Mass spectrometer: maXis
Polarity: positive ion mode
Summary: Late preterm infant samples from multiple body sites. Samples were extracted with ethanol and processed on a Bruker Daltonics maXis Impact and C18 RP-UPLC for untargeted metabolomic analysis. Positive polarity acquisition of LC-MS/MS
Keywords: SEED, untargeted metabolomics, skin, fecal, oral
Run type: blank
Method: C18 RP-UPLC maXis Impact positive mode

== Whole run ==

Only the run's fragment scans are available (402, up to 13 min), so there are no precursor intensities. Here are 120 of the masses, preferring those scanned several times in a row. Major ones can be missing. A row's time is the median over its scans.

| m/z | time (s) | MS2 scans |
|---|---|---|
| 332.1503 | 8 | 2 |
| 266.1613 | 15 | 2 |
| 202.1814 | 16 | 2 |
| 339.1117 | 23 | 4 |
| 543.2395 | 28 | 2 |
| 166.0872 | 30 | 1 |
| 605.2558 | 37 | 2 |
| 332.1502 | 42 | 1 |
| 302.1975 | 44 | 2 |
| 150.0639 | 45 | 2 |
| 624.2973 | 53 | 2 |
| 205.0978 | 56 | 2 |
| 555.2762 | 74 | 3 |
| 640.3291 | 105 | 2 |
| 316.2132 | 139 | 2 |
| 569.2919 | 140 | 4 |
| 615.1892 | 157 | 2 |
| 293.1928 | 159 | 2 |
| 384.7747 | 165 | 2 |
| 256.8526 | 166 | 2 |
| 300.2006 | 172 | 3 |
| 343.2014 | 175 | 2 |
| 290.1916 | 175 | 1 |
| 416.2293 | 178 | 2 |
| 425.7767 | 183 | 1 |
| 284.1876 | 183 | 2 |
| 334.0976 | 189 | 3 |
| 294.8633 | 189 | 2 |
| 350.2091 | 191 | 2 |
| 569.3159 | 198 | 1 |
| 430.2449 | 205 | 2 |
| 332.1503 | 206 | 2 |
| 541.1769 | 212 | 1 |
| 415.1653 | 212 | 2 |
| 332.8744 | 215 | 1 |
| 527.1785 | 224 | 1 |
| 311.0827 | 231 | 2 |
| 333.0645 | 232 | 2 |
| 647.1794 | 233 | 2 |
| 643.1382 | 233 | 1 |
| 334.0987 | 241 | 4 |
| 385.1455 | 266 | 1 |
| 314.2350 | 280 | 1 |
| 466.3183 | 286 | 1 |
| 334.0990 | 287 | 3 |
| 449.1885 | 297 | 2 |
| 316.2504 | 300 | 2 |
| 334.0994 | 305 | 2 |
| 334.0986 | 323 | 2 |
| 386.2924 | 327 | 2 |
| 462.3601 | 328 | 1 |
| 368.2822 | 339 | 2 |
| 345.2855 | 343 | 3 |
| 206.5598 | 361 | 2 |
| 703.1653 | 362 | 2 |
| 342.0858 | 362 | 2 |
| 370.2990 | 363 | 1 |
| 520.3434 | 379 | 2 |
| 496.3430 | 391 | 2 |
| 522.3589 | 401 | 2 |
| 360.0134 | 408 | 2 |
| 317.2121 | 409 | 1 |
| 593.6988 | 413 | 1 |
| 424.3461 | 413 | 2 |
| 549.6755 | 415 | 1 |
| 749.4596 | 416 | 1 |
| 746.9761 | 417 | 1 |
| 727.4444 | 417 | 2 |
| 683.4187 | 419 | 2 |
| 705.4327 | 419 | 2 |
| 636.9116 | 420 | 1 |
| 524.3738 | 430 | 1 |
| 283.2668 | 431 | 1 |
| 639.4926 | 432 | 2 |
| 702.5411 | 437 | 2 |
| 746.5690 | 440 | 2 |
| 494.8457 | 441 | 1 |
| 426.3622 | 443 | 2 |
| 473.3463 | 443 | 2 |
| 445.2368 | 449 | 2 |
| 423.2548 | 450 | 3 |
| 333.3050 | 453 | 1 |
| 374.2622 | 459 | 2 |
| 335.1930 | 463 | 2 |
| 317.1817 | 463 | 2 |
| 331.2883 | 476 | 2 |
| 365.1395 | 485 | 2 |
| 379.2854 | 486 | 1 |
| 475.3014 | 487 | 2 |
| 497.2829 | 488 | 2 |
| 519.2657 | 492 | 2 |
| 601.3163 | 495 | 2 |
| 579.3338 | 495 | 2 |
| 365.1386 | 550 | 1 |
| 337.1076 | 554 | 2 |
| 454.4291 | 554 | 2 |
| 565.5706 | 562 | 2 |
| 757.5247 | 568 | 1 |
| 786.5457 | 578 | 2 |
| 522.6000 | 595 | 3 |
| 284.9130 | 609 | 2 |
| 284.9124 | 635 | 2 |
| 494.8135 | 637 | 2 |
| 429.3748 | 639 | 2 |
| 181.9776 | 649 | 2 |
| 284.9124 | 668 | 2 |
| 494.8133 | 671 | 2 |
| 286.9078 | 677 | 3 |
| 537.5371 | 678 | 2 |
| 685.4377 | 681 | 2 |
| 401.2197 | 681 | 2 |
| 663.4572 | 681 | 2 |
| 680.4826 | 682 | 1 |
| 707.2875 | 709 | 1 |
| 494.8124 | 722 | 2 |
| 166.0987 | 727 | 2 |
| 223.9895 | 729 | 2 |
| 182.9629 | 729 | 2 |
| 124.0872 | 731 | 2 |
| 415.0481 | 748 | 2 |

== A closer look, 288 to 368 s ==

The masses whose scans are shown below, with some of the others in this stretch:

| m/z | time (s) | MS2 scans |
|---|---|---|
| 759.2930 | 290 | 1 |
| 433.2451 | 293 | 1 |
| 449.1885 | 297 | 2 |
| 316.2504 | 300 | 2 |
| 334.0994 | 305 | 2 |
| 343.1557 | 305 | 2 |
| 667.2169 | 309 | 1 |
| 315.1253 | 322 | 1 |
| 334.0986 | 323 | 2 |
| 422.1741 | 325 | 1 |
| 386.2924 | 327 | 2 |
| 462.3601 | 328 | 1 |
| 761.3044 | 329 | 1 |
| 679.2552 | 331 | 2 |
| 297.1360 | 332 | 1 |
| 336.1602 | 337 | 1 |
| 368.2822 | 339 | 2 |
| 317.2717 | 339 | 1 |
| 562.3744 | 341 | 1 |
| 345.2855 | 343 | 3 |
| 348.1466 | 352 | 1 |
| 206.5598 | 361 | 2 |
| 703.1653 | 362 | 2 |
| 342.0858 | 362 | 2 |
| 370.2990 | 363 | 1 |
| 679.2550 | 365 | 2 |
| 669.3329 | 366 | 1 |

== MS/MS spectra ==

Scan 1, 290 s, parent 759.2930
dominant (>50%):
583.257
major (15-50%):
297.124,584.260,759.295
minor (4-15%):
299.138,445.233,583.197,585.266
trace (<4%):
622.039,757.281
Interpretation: Ion C39H43N4O12+, likely [M+H]+ of C39H42N4O12; structure open. Estimated probability 0.79. Class: Tetrapyrroles and derivatives. A better scan would help confirm this.
Annotated peaks:
  297.124 C17H17N2O3+
  583.257 C33H35N4O6+ loss of C6H8O6
  759.295 C39H43N4O12+ precursor

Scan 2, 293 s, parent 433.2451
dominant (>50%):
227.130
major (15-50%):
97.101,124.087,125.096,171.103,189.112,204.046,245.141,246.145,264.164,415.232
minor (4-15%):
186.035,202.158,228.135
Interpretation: Tentative composition C21H37O9+.
Annotated peaks:
  97.101 C7H13+
  125.096 C8H13O+
  171.103 C9H15O3+
  189.112 C9H17O4+
  227.130 C12H19O4+
  245.141 C12H21O5+ loss of C9H16O4
  415.232 C21H35O8+ loss of H2O

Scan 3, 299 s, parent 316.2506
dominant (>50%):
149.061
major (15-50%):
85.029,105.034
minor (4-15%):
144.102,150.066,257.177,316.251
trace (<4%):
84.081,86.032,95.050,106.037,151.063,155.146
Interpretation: Tentative composition C17H34NO4+. Estimated probability 0.69.
Annotated peaks:
  85.029 C4H5O2+
  105.034 C7H5O+
  144.102 C7H14NO2+ loss of C10H20O2
  149.061 C9H9O2+
  257.177 C14H25O4+ loss of C3H9N
  316.251 C17H34NO4+ precursor

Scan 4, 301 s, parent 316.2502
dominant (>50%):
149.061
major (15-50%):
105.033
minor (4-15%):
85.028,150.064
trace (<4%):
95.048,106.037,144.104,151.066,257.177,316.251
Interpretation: Tentative composition C17H34NO4+. Estimated probability 0.69.
Annotated peaks:
  85.028 C4H5O2+
  105.033 C7H5O+
  149.061 C9H9O2+
  316.251 C17H34NO4+ precursor

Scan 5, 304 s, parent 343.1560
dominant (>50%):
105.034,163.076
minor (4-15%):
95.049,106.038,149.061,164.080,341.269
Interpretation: [M+H]+ of C20H22O5; best candidate, uncertain: Di(propylene glycol) dibenzoate, CC(COCC(C)OC(=O)c1ccccc1)OC(=O)c1ccccc1. Estimated probability 0.60. Class: Benzene and substituted derivatives.
Structure candidates for C20H22O5 [M+H]+, most likely first:
  0.60 Di(propylene glycol) dibenzoate, CC(COCC(C)OC(=O)c1ccccc1)OC(=O)c1ccccc1
  0.11 2-(2-benzoyloxypropoxy)propyl benzoate, CC(COC(=O)c1ccccc1)OCC(C)OC(=O)c1ccccc1
  0.10 3-(3-benzoyloxypropoxy)propyl benzoate, O=C(OCCCOCCCOC(=O)c1ccccc1)c1ccccc1
  0.09 2-(1-benzoyloxypropan-2-yloxy)propyl benzoate, CC(COC(=O)c1ccccc1)OC(C)COC(=O)c1ccccc1
  0.10 none of these
Annotated peaks:
  95.049 C6H7O+
  105.034 C7H5O+
  149.061 C9H9O2+ loss of C11H14O3
  163.076 C10H11O2+ loss of C10H12O3

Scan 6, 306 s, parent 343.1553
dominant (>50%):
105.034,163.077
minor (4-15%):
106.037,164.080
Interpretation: [M+H]+ of C20H22O5; best candidate, uncertain: Di(propylene glycol) dibenzoate, CC(COCC(C)OC(=O)c1ccccc1)OC(=O)c1ccccc1. Estimated probability 0.61. Class: Benzene and substituted derivatives.
Structure candidates for C20H22O5 [M+H]+, most likely first:
  0.61 Di(propylene glycol) dibenzoate, CC(COCC(C)OC(=O)c1ccccc1)OC(=O)c1ccccc1
  0.11 2-(2-benzoyloxypropoxy)propyl benzoate, CC(COC(=O)c1ccccc1)OCC(C)OC(=O)c1ccccc1
  0.10 3-(3-benzoyloxypropoxy)propyl benzoate, O=C(OCCCOCCCOC(=O)c1ccccc1)c1ccccc1
  0.09 2-(1-benzoyloxypropan-2-yloxy)propyl benzoate, CC(COC(=O)c1ccccc1)OC(C)COC(=O)c1ccccc1
  0.09 none of these
Annotated peaks:
  105.034 C7H5O+
  163.077 C10H11O2+ loss of C10H12O3

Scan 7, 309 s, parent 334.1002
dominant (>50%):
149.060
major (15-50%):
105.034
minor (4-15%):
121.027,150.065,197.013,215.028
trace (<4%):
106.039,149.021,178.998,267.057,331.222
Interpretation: No confident formula. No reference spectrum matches.

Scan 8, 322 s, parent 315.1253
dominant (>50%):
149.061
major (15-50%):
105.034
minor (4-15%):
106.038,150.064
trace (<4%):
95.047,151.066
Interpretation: Likely Diethylene glycol dibenzoate, O=C(OCCOCCOC(=O)c1ccccc1)c1ccccc1 or a close isomer (C18H18O5, [M+H]+). Estimated probability 0.89.
Structure candidates for C18H18O5 [M+H]+, most likely first:
  0.48 Diethylene glycol dibenzoate, O=C(OCCOCCOC(=O)c1ccccc1)c1ccccc1
  0.52 none of these
Annotated peaks:
  105.034 C7H5O+
  149.061 C9H9O2+ loss of C9H10O3

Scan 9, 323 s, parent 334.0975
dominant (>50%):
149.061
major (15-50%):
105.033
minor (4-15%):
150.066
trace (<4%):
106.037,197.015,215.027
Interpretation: No confident formula. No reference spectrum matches.

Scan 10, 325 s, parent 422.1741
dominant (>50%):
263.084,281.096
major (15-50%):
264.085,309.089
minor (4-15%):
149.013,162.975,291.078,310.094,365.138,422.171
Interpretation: Ion C23H24N3O5+, likely [M+H]+ of C23H23N3O5; structure open. Estimated probability 0.90.
Structure candidates for C23H23N3O5 [M+H]+, most likely first:
  0.11 CC(C)CC(NC(=O)c1cc2c([nH]c3ccccc32)c(-c2ccc(CO)o2)n1)C(=O)O (in silico)
  0.08 CCC(C)C(NC(=O)c1cc2c([nH]c3ccccc32)c(-c2ccc(CO)o2)n1)C(=O)O (in silico)
  0.81 none of these
Annotated peaks:
  281.096 C21H13O+
  365.138 C22H21O5+ loss of CH3N3
  422.171 C23H24N3O5+ precursor

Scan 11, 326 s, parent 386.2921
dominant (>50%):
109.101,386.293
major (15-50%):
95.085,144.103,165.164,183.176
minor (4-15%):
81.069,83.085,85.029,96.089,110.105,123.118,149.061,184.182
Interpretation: Ion C21H40NO5+, likely [M+H]+ of C21H39NO5; structure open. Estimated probability 0.85.
Annotated peaks:
  81.069 C6H9+
  83.085 C6H11+
  85.029 C4H5O2+
  95.085 C7H11+
  109.101 C8H13+
  123.118 C9H15+
  144.103 C7H14NO2+
  149.061 C9H9O2+
  165.164 C12H21+
  183.176 C12H23O+
  386.293 C21H40NO5+ precursor

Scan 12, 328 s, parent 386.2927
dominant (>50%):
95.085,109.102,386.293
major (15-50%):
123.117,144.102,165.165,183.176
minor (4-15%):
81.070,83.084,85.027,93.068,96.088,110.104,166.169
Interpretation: Ion C21H40NO5+, likely [M+H]+ of C21H39NO5; structure open. Estimated probability 0.85.
Annotated peaks:
  81.070 C6H9+
  83.084 C6H11+
  85.027 C4H5O2+
  95.085 C7H11+
  109.102 C8H13+
  123.117 C9H15+
  144.102 C7H14NO2+
  165.165 C12H21+
  183.176 C12H23O+
  386.293 C21H40NO5+ precursor

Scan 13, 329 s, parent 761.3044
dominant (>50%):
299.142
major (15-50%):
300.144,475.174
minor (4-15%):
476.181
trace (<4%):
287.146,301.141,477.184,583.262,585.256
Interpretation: Tentatively Bilirubin glucuronide, C=CC1=C(C)C(=Cc2[nH]c(Cc3[nH]c(C=C4NC(=O)C(C)=C4C=C)c(C)c3CCC(=O)O)c(CCC(=O)OC3OC(C(=O)O)C(O)C(O)C3O)c2C)NC1=O or a related isomer (C39H44N4O12, [M+H]+). Estimated probability 0.53. Class: Tetrapyrroles and derivatives.
Structure candidates for C39H44N4O12 [M+H]+, most likely first:
  0.23 Bilirubin glucuronide, C=CC1=C(C)C(=Cc2[nH]c(Cc3[nH]c(C=C4NC(=O)C(C)=C4C=C)c(C)c3CCC(=O)O)c(CCC(=O)OC3OC(C(=O)O)C(O)C(O)C3O)c2C)NC1=O
  0.21 mono(glucosyluronic acid)bilirubin, C=CC1=C(C)C(=Cc2[nH]c(Cc3[nH]c(C=C4NC(=O)C(C)=C4C=C)c(C)c3CCC(=O)OC3OC(C(=O)O)C(O)C(O)C3O)c(CCC(=O)O)c2C)NC1=O
  0.03 C=CC1=C(C)C(=Cc2[nH]c(Cc3[nH]c(C=C4NC(=O)C(C)=C4C=C)c(C)c3CCC(=O)O)c(CCC(=O)OC3C(O)C(O)OC(C(=O)O)C3O)c2C)NC1=O
  0.03 C=CC1=C(C)C(=Cc2[nH]c(Cc3[nH]c(C=C4NC(=O)C(C)=C4C=C)c(C)c3CCC(=O)O)c(CCC(=O)OC3C(O)OC(C(=O)O)C(O)C3O)c2C)NC1=O
  0.50 none of these

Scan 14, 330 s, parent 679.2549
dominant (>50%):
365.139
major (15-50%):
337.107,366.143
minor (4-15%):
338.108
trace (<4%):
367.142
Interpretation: Tentative formulas, best first: C40H39O10+ 0.14. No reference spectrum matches.

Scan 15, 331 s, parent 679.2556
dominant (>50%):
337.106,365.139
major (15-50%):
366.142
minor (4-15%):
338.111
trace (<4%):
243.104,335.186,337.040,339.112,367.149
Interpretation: Tentative formulas, best first: C40H39O10+ 0.19; C33H43O15+ 0.18. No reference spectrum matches.

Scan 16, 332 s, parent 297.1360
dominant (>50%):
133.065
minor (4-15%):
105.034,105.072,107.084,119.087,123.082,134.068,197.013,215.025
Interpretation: Ion C15H21O6+, likely [M+H]+ of C15H20O6; structure open. Estimated probability 0.90.
Annotated peaks:
  105.034 C7H5O+ loss of C8H16O5
  107.084 C8H11+ loss of C7H10O6
  119.087 C9H11+ loss of C6H10O6
  123.082 C8H11O+ loss of C7H10O5
  133.065 C9H9O+ loss of C6H12O5

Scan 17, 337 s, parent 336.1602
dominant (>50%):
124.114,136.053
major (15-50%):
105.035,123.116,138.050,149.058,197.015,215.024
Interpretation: Tentative composition C15H27ClNO5+. Estimated probability 0.50.
Structure candidates for C15H26ClNO5 [M+H]+, most likely first:
  0.15 CC1(C)CC(OC(=O)CCC(=O)O)CC(C)(C)N1OCCCl (in silico)
  0.85 none of these
Annotated peaks:
  105.035 C7H5O+
  123.116 C9H15+
  124.114 C8H14N+
  136.053 C5H11ClNO+
  149.058 C9H9O2+

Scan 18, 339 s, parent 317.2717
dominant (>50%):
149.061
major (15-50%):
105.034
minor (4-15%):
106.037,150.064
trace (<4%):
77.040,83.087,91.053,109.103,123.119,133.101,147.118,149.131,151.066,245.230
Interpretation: Ion C18H37O4+, likely [M+H]+ of C18H36O4; structure open.

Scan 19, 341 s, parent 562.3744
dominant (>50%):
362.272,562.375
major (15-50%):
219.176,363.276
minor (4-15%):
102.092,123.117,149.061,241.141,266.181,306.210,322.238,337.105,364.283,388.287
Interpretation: Tentative composition C32H52NO7+. Estimated probability 0.61.
Structure candidates for C32H51NO7 [M+H]+, most likely first:
  0.19 CC(C)(C)c1cc(CCC(=O)OCCN2C(C)(C)CC(OC(=O)CCC(=O)O)CC2(C)C)cc(C(C)(C)C)c1O (in silico)
  0.81 none of these
Annotated peaks:
  102.092 C5H12NO+
  123.117 C9H15+
  149.061 C9H9O2+
  219.176 C15H23O+
  306.210 C18H28NO3+
  322.238 C19H32NO3+
  362.272 C22H36NO3+
  388.287 C24H38NO3+ loss of C8H14O4
  562.375 C32H52NO7+ precursor

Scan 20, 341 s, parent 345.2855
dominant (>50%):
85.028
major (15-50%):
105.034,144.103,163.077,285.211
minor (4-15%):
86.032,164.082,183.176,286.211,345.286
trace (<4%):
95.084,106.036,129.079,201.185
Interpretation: Tentative composition C19H38NO4+. What was isolated is the M+1 isotope of that ion. Estimated probability 0.70.

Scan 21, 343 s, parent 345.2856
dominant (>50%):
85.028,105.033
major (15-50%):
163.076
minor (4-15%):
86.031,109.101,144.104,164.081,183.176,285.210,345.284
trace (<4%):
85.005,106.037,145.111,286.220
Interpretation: Tentative composition C19H38NO4+. What was isolated is the M+1 isotope of that ion. Estimated probability 0.60.

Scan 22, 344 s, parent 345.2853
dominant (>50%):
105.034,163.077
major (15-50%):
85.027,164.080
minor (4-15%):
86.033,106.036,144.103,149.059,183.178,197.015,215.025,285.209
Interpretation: Tentative composition C19H38NO4+. What was isolated is the M+1 isotope of that ion. Estimated probability 0.60.

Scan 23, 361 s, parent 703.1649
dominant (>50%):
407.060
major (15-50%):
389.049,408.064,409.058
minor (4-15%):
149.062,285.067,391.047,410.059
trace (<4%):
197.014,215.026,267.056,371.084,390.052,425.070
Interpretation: Tentative formulas, best first: C28H35N2O17S+ 0.22. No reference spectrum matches.

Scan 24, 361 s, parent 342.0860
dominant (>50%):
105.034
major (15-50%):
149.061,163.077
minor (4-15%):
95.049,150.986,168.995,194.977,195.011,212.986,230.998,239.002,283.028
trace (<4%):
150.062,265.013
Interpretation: Tentative formulas, best first: C13H17N3O6P+ 0.36. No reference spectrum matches.

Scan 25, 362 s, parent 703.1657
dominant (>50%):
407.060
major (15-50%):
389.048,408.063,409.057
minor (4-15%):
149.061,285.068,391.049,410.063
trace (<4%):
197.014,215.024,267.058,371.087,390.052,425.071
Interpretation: Tentative formulas, best first: C29H36O18P+ 0.27. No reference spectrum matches.

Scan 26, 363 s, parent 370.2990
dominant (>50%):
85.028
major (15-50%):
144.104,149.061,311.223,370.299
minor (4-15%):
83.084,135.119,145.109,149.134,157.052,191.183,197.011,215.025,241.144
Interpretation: A weak lead: CAR 14:1, C21H40NO4, [M]+. Estimated probability 0.64.
Annotated peaks:
  83.084 C6H11+
  85.028 C4H5O2+
  135.119 C10H15+
  144.104 C7H14NO2+
  149.061 C9H9O2+
  149.134 C11H17+
  241.144 C13H21O4+ loss of C8H19N
  311.223 C18H31O4+ loss of C3H9N
  370.299 C21H40NO4+ precursor

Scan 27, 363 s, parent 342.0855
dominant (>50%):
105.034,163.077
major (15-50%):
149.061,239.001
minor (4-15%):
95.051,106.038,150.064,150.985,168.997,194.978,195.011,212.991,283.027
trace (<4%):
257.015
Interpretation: No confident formula. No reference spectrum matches.

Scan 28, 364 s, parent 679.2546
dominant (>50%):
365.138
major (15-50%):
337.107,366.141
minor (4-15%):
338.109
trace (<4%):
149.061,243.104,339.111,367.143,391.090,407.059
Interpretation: Tentative formulas, best first: C40H39O10+ 0.20; C33H43O15+ 0.16. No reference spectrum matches.

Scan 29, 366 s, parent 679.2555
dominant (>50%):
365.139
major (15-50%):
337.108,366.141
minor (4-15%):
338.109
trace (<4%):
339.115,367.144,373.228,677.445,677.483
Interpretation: Tentative formulas, best first: C33H43O15+ 0.17; C40H39O10+ 0.09; C31H44NaO15+ 0.08. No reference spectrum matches.

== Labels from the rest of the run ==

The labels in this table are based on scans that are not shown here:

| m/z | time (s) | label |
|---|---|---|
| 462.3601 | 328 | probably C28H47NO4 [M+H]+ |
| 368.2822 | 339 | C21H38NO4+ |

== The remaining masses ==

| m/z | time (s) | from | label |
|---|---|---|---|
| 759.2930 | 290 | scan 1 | probably C39H42N4O12 [M+H]+ |
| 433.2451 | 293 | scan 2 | tentatively C21H37O9+ |
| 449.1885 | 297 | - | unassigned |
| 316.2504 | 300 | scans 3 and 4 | tentatively C17H34NO4+ |
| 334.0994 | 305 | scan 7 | unassigned |
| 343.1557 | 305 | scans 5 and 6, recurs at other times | tentatively Di(propylene glycol) dibenzoate, C20H22O5 [M+H]+, usually a lab contaminant (perhaps background, or a peak's tail) |
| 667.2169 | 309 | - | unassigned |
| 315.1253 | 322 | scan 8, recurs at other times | likely Diethylene glycol dibenzoate or an isomer, C18H18O5 [M+H]+, usually a lab contaminant (perhaps background, or a peak's tail) |
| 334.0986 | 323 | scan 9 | unassigned |
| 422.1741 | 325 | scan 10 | probably C23H23N3O5 [M+H]+ |
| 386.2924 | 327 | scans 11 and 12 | probably C21H39NO5 [M+H]+ |
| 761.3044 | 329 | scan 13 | tentatively Bilirubin glucuronide or an isomer, C39H44N4O12 [M+H]+ |
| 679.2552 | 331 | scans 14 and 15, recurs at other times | unassigned (perhaps background, or a peak's tail) |
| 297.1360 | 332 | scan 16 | probably C15H20O6 [M+H]+ |
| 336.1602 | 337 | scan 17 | tentatively C15H27ClNO5+ |
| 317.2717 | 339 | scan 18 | probably C18H36O4 [M+H]+ |
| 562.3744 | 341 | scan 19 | tentatively C32H52NO7+ |
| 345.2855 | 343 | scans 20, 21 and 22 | perhaps an isotope peak of C19H38NO4+ |
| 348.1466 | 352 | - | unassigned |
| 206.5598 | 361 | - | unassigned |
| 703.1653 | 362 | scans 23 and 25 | unassigned |
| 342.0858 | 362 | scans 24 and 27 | unassigned |
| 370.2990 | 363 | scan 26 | tentatively CAR 14:1, C21H40NO4 [M]+ |
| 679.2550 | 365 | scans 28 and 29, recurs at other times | unassigned (perhaps background, or a peak's tail) |
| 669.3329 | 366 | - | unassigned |